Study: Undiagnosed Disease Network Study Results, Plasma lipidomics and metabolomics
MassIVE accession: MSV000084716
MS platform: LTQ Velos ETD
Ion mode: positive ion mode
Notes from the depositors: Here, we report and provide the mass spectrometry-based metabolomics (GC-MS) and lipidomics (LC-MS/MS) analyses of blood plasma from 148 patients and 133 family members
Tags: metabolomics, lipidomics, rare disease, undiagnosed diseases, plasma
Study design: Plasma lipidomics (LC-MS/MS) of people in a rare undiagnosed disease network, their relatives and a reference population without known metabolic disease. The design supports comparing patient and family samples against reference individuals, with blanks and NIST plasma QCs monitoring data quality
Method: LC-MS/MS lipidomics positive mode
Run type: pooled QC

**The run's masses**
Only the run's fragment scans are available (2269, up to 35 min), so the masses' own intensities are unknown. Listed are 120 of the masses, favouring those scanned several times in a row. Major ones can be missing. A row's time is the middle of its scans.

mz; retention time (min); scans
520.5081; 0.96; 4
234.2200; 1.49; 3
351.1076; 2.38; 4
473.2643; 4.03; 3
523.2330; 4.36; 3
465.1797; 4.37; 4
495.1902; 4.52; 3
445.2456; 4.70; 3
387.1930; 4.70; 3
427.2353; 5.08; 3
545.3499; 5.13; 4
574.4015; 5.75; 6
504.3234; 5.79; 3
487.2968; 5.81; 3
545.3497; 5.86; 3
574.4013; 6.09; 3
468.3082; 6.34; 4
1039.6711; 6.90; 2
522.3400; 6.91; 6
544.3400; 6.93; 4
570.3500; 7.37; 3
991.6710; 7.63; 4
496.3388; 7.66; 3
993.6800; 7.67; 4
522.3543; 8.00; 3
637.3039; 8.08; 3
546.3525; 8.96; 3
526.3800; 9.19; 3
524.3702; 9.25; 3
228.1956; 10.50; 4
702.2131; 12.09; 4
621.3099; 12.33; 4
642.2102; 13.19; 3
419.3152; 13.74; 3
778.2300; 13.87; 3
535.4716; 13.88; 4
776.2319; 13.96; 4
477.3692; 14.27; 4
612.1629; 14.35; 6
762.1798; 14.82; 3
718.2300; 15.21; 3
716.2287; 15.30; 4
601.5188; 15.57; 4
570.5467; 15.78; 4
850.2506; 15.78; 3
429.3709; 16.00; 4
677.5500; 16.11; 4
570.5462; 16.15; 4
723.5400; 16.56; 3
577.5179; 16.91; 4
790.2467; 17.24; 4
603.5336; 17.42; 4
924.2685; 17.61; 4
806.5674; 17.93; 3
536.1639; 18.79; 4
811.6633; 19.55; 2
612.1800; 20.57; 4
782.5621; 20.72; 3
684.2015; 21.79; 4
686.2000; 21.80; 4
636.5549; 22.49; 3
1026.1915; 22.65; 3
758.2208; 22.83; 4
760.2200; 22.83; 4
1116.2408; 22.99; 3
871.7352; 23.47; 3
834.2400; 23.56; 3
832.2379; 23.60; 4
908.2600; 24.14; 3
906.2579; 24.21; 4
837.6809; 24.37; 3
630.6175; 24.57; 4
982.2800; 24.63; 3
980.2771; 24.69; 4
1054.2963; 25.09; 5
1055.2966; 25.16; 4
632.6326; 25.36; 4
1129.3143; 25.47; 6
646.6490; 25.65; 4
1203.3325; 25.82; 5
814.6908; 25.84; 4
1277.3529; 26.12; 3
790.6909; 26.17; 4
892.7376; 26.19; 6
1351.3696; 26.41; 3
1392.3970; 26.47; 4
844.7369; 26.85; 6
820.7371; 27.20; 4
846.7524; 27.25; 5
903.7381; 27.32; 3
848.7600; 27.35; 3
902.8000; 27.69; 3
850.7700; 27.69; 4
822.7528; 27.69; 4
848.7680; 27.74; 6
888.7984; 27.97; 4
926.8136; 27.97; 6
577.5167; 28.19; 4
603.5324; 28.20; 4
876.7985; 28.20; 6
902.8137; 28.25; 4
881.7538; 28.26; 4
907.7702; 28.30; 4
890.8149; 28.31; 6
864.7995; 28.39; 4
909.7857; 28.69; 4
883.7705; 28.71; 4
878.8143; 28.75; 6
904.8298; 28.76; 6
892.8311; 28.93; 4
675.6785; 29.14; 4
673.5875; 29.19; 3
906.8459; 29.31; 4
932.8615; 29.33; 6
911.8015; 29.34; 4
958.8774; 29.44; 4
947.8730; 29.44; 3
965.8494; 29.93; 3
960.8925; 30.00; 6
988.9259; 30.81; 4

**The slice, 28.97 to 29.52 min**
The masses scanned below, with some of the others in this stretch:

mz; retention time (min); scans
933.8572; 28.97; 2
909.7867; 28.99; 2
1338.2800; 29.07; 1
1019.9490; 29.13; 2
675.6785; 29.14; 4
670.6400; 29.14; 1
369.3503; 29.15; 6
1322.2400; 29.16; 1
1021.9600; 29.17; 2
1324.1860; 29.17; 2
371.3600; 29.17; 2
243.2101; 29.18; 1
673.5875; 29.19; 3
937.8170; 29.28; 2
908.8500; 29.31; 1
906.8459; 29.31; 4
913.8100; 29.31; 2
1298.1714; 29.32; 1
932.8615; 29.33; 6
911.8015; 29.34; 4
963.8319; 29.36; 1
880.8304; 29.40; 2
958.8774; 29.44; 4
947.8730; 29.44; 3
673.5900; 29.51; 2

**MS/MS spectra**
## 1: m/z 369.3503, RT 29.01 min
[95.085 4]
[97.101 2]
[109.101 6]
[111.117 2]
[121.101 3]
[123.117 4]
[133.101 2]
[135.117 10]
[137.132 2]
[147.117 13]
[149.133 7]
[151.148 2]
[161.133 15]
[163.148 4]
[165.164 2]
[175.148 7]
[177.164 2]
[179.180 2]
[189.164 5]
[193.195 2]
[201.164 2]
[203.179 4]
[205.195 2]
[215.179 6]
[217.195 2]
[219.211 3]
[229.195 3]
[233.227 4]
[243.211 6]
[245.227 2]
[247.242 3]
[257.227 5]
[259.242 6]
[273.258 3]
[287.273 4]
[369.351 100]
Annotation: The ion is C27H45+. Estimated probability 1.00. Likely class: Steroids and steroid derivatives.
Assigned peaks: 95.085: C7H11+; 97.101: C7H13+; 109.101: C8H13+; 111.117: C8H15+; 121.101: C9H13+; 123.117: C9H15+; 133.101: C10H13+; 135.117: C10H15+; 137.132: C10H17+; 147.117: C11H15+; 149.133: C11H17+; 151.148: C11H19+; 161.133: C12H17+; 163.148: C12H19+; 165.164: C12H21+; 175.148: C13H19+ loss of C14H26; 177.164: C13H21+ loss of C14H24; 179.180: C13H23+ loss of C14H22; 189.164: C14H21+ loss of C13H24; 193.195: C14H25+ loss of C13H20; 201.164: C15H21+ loss of C12H24; 203.179: C15H23+ loss of C12H22; 205.195: C15H25+ loss of C12H20; 215.179: C16H23+ loss of C11H22; 217.195: C16H25+ loss of C11H20; 219.211: C16H27+ loss of C11H18; 229.195: C17H25+ loss of C10H20; 233.227: C17H29+ loss of C10H16; 243.211: C18H27+ loss of C9H18; 245.227: C18H29+ loss of C9H16; 247.242: C18H31+ loss of C9H14; 257.227: C19H29+ loss of C8H16; 259.242: C19H31+ loss of C8H14; 273.258: C20H33+ loss of C7H12; 287.273: C21H35+ loss of C6H10; 369.351: C27H45+ precursor

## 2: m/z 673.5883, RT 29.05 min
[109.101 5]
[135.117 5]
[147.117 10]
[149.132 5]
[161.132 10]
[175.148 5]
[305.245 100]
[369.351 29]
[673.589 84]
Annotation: Likely formula C45H78O2 ([M+Na]+, ion C45H78NaO2+). Estimated probability 0.97. Likely class: Steroids and steroid derivatives.
Assigned peaks: 109.101: C8H13+; 135.117: C10H15+; 147.117: C11H15+; 149.132: C11H17+; 161.132: C12H17+; 175.148: C13H19+; 305.245: C18H34NaO2+; 369.351: C27H45+; 673.589: C45H78NaO2+ precursor

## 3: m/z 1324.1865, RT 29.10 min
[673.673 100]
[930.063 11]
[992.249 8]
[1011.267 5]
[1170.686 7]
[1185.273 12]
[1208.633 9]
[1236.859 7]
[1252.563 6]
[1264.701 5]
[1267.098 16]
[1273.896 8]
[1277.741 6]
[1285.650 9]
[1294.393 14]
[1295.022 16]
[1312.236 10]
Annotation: Ion formula probably C90H156NaO4+. This ion alone may not settle the call. Much of the strong signal is not assigned to this ion.

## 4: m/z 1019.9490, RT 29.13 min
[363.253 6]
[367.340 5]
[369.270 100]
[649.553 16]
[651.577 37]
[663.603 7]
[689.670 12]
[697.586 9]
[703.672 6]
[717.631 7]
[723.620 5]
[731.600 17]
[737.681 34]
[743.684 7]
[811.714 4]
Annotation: Ion formula probably C72H123O2+. This scan alone may not settle the call. Much of the strong signal is not assigned to this ion.

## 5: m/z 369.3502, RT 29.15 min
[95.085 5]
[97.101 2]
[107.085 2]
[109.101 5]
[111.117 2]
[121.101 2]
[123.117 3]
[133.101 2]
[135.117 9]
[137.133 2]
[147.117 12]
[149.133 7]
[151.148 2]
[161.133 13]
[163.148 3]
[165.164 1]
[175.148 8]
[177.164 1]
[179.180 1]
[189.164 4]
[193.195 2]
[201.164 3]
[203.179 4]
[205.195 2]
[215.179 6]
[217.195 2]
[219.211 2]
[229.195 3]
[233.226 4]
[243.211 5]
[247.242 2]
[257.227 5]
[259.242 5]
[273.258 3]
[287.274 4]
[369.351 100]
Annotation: The ion is C27H45+. Estimated probability 1.00. Likely class: Steroids and steroid derivatives.
Assigned peaks: 95.085: C7H11+; 97.101: C7H13+; 107.085: C8H11+; 109.101: C8H13+; 111.117: C8H15+; 121.101: C9H13+; 123.117: C9H15+; 133.101: C10H13+; 135.117: C10H15+; 137.133: C10H17+; 147.117: C11H15+; 149.133: C11H17+; 151.148: C11H19+; 161.133: C12H17+; 163.148: C12H19+; 165.164: C12H21+; 175.148: C13H19+ loss of C14H26; 177.164: C13H21+ loss of C14H24; 179.180: C13H23+ loss of C14H22; 189.164: C14H21+ loss of C13H24; 193.195: C14H25+ loss of C13H20; 201.164: C15H21+ loss of C12H24; 203.179: C15H23+ loss of C12H22; 205.195: C15H25+ loss of C12H20; 215.179: C16H23+ loss of C11H22; 217.195: C16H25+ loss of C11H20; 219.211: C16H27+ loss of C11H18; 229.195: C17H25+ loss of C10H20; 233.226: C17H29+ loss of C10H16; 243.211: C18H27+ loss of C9H18; 247.242: C18H31+ loss of C9H14; 257.227: C19H29+ loss of C8H16; 259.242: C19H31+ loss of C8H14; 273.258: C20H33+ loss of C7H12; 287.274: C21H35+ loss of C6H10; 369.351: C27H45+ precursor

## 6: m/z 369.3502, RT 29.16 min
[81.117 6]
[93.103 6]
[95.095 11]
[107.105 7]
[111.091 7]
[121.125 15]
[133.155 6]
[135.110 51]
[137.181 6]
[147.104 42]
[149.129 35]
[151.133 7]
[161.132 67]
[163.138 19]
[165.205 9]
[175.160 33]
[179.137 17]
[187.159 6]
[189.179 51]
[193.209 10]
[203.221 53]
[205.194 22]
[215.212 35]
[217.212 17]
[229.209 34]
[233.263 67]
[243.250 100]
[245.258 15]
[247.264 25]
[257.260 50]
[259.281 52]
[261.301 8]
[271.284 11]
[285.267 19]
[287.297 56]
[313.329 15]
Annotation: The ion is C27H45+. This scan alone may not settle the call. Much of the strong signal is not assigned to this ion.

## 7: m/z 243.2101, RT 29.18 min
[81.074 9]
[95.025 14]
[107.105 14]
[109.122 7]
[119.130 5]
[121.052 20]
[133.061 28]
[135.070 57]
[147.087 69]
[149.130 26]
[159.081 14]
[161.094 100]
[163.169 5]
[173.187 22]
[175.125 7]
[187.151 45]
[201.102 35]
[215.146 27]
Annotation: The ion is C18H27+. This scan alone may not settle the call. Much of the strong signal is not assigned to this ion.

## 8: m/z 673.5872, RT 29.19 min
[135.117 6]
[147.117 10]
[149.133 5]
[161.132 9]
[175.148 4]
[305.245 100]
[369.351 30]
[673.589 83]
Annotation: Likely formula C45H78O2 ([M+Na]+, ion C45H78NaO2+). Estimated probability 0.97. Likely class: Steroids and steroid derivatives.
Assigned peaks: 135.117: C10H15+; 147.117: C11H15+; 149.133: C11H17+; 161.132: C12H17+; 175.148: C13H19+; 305.245: C18H34NaO2+; 369.351: C27H45+; 673.589: C45H78NaO2+ precursor

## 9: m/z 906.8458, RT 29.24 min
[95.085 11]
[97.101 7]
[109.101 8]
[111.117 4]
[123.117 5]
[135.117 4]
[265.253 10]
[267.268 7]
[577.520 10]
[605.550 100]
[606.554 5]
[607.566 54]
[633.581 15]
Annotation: [M+NH4]+ of TG 54:1, C57H108O6 (rule-based lipid annotation).
Assigned peaks: 95.085: C7H11+; 97.101: C7H13+; 109.101: C8H13+; 111.117: C8H15+; 123.117: C9H15+; 135.117: C10H15+; 265.253: C18H33O+; 267.268: C18H35O+; 577.520: C37H69O4+; 605.550: C39H73O4+; 607.566: C39H75O4+; 633.581: C41H77O4+

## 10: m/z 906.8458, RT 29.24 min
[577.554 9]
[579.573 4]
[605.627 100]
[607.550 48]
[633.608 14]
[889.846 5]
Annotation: Ion formula probably C57H112NO6+. This scan alone may not settle the call.

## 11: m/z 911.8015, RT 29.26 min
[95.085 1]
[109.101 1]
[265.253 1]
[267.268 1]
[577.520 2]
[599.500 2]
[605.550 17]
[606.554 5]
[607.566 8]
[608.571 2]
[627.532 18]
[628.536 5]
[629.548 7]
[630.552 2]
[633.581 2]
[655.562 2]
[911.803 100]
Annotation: Comes out with scan 9, and together they fit one molecule, C57H108O6, as [M+NH4]+ there and [M+Na]+ here. That would make the ion C57H108NaO6+.
Assigned peaks: 95.085: C7H11+; 109.101: C8H13+; 265.253: C18H33O+; 267.268: C18H35O+; 577.520: C37H69O4+; 599.500: C37H68NaO4+; 627.532: C39H72NaO4+; 655.562: C41H76NaO4+; 911.803: C57H108NaO6+ precursor

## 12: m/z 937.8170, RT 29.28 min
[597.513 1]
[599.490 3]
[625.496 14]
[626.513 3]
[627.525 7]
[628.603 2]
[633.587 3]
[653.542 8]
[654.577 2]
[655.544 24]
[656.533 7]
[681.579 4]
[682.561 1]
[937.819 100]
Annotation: Ion formula probably C59H110NaO6+. This scan alone may not settle the call.

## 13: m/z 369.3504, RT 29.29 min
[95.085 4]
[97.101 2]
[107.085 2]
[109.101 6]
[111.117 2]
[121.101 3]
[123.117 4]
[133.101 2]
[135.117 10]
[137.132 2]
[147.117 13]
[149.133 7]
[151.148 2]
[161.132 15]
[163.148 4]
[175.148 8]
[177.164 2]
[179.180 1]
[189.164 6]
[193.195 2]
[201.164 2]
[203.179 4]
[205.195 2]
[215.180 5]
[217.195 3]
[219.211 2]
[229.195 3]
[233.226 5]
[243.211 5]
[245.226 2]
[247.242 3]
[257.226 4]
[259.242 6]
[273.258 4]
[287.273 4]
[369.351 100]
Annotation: The ion is C27H45+. Estimated probability 1.00. Likely class: Steroids and steroid derivatives.
Assigned peaks: 95.085: C7H11+; 97.101: C7H13+; 107.085: C8H11+; 109.101: C8H13+; 111.117: C8H15+; 121.101: C9H13+; 123.117: C9H15+; 133.101: C10H13+; 135.117: C10H15+; 137.132: C10H17+; 147.117: C11H15+; 149.133: C11H17+; 151.148: C11H19+; 161.132: C12H17+; 163.148: C12H19+; 175.148: C13H19+ loss of C14H26; 177.164: C13H21+ loss of C14H24; 179.180: C13H23+ loss of C14H22; 189.164: C14H21+ loss of C13H24; 193.195: C14H25+ loss of C13H20; 201.164: C15H21+ loss of C12H24; 203.179: C15H23+ loss of C12H22; 205.195: C15H25+ loss of C12H20; 215.180: C16H23+ loss of C11H22; 217.195: C16H25+ loss of C11H20; 219.211: C16H27+ loss of C11H18; 229.195: C17H25+ loss of C10H20; 233.226: C17H29+ loss of C10H16; 243.211: C18H27+ loss of C9H18; 245.226: C18H29+ loss of C9H16; 247.242: C18H31+ loss of C9H14; 257.226: C19H29+ loss of C8H16; 259.242: C19H31+ loss of C8H14; 273.258: C20H33+ loss of C7H12; 287.273: C21H35+ loss of C6H10; 369.351: C27H45+ precursor

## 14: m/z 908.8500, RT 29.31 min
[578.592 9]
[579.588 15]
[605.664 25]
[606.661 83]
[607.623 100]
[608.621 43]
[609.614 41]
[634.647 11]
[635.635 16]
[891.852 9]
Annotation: Ion formula probably C57H112NO6+. The selected precursor is its M+2 isotope peak.

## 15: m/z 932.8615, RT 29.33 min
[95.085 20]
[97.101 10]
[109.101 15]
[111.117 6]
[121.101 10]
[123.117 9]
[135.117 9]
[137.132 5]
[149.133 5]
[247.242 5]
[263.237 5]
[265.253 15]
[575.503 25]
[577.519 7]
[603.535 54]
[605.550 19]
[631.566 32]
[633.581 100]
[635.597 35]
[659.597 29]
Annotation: [M+NH4]+ of TG 56:2, C59H110O6 (rule-based lipid annotation). Only the total of carbons and double bonds is known.
Assigned peaks: 95.085: C7H11+; 97.101: C7H13+; 109.101: C8H13+; 111.117: C8H15+; 121.101: C9H13+; 123.117: C9H15+; 135.117: C10H15+; 137.132: C10H17+; 149.133: C11H17+; 247.242: C18H31+; 263.237: C18H31O+; 265.253: C18H33O+; 575.503: C37H67O4+; 577.519: C37H69O4+; 603.535: C39H71O4+; 605.550: C39H73O4+; 631.566: C41H75O4+; 633.581: C41H77O4+; 635.597: C41H79O4+; 659.597: C43H79O4+

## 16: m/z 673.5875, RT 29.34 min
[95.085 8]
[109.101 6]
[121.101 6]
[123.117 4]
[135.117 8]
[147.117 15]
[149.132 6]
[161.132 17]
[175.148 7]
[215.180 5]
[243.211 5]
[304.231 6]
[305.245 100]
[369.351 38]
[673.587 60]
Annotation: Likely formula C45H78O2 ([M+Na]+, ion C45H78NaO2+). Estimated probability 0.95. Likely class: Steroids and steroid derivatives.
Assigned peaks: 95.085: C7H11+; 109.101: C8H13+; 121.101: C9H13+; 123.117: C9H15+; 135.117: C10H15+; 147.117: C11H15+; 149.132: C11H17+; 161.132: C12H17+; 175.148: C13H19+; 215.180: C16H23+; 243.211: C18H27+; 305.245: C18H34NaO2+; 369.351: C27H45+; 673.587: C45H78NaO2+ precursor

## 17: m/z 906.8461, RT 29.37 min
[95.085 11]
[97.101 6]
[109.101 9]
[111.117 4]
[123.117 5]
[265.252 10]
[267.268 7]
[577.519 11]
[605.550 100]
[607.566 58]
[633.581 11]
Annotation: Lipid: TG 54:1 (C57H108O6, [M+NH4]+).
Assigned peaks: 95.085: C7H11+; 97.101: C7H13+; 109.101: C8H13+; 111.117: C8H15+; 123.117: C9H15+; 265.252: C18H33O+; 267.268: C18H35O+; 577.519: C37H69O4+; 605.550: C39H73O4+; 607.566: C39H75O4+; 633.581: C41H77O4+

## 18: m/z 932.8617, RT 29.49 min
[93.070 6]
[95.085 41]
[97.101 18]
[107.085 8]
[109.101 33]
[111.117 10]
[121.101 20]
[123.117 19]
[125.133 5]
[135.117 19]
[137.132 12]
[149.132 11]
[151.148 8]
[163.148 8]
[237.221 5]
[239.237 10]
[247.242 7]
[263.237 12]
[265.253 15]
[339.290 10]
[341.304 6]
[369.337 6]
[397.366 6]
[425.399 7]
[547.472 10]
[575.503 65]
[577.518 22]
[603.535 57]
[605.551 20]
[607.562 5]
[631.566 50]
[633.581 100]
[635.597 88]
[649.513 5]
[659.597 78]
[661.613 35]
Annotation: Lipid: TG 56:2 (C59H110O6, [M+NH4]+).
Assigned peaks: 93.070: C7H9+; 95.085: C7H11+; 97.101: C7H13+; 107.085: C8H11+; 109.101: C8H13+; 111.117: C8H15+; 121.101: C9H13+; 123.117: C9H15+; 125.133: C9H17+; 135.117: C10H15+; 137.132: C10H17+; 149.132: C11H17+; 151.148: C11H19+; 163.148: C12H19+; 237.221: C16H29O+; 239.237: C16H31O+; 247.242: C18H31+; 263.237: C18H31O+; 265.253: C18H33O+; 339.290: C21H39O3+; 341.304: C21H41O3+; 369.337: C23H45O3+; 397.366: C25H49O3+; 425.399: C27H53O3+; 547.472: C35H63O4+; 575.503: C37H67O4+; 577.518: C37H69O4+; 603.535: C39H71O4+; 605.551: C39H73O4+; 631.566: C41H75O4+; 633.581: C41H77O4+; 635.597: C41H79O4+; 659.597: C43H79O4+; 661.613: C43H81O4+

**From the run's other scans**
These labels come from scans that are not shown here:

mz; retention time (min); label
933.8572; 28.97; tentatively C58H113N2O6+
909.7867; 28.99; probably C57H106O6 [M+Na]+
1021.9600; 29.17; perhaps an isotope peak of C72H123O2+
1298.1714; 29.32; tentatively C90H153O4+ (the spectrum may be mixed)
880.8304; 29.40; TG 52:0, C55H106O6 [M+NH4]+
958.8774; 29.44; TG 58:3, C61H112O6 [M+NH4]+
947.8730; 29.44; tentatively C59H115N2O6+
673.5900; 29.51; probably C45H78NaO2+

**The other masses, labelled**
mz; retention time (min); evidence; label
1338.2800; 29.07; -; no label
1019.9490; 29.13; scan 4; tentatively C72H123O2+ (the spectrum may be mixed)
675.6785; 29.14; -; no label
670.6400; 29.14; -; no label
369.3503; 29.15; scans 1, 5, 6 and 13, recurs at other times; C27H45+ (perhaps background, or a peak's tail)
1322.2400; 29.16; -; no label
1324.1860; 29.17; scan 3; tentatively C90H156NaO4+ (the spectrum may be mixed)
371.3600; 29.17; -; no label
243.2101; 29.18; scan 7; probably C18H27+ (the spectrum may be mixed)
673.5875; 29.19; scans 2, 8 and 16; probably C45H78O2 [M+Na]+
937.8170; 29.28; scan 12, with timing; probably [M+Na]+ of the molecule that gives 932.8615 (TG 56:2)
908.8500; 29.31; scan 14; perhaps an isotope peak of C57H112NO6+
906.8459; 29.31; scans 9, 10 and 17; TG 54:1, C57H108O6 [M+NH4]+
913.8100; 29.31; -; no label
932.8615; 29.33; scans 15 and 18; TG 56:2, C59H110O6 [M+NH4]+
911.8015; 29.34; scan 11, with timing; probably [M+Na]+ of the molecule that gives 906.8459 (TG 54:1)
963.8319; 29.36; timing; probably [M+Na]+ of the molecule that gives 958.8774 (TG 58:3)

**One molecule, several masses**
- At 29.31 min, 2 masses probably come from one molecule, TG 54:1 (C57H108O6): 906.8459 [M+NH4]+ and 911.8015 [M+Na]+.
- At 29.33 min, 2 masses probably come from one molecule, TG 56:2 (C59H110O6): 932.8615 [M+NH4]+ and 937.8170 [M+Na]+.
- At 29.44 min, 2 masses probably come from one molecule, TG 58:3 (C61H112O6): 958.8774 [M+NH4]+ and 963.8319 [M+Na]+.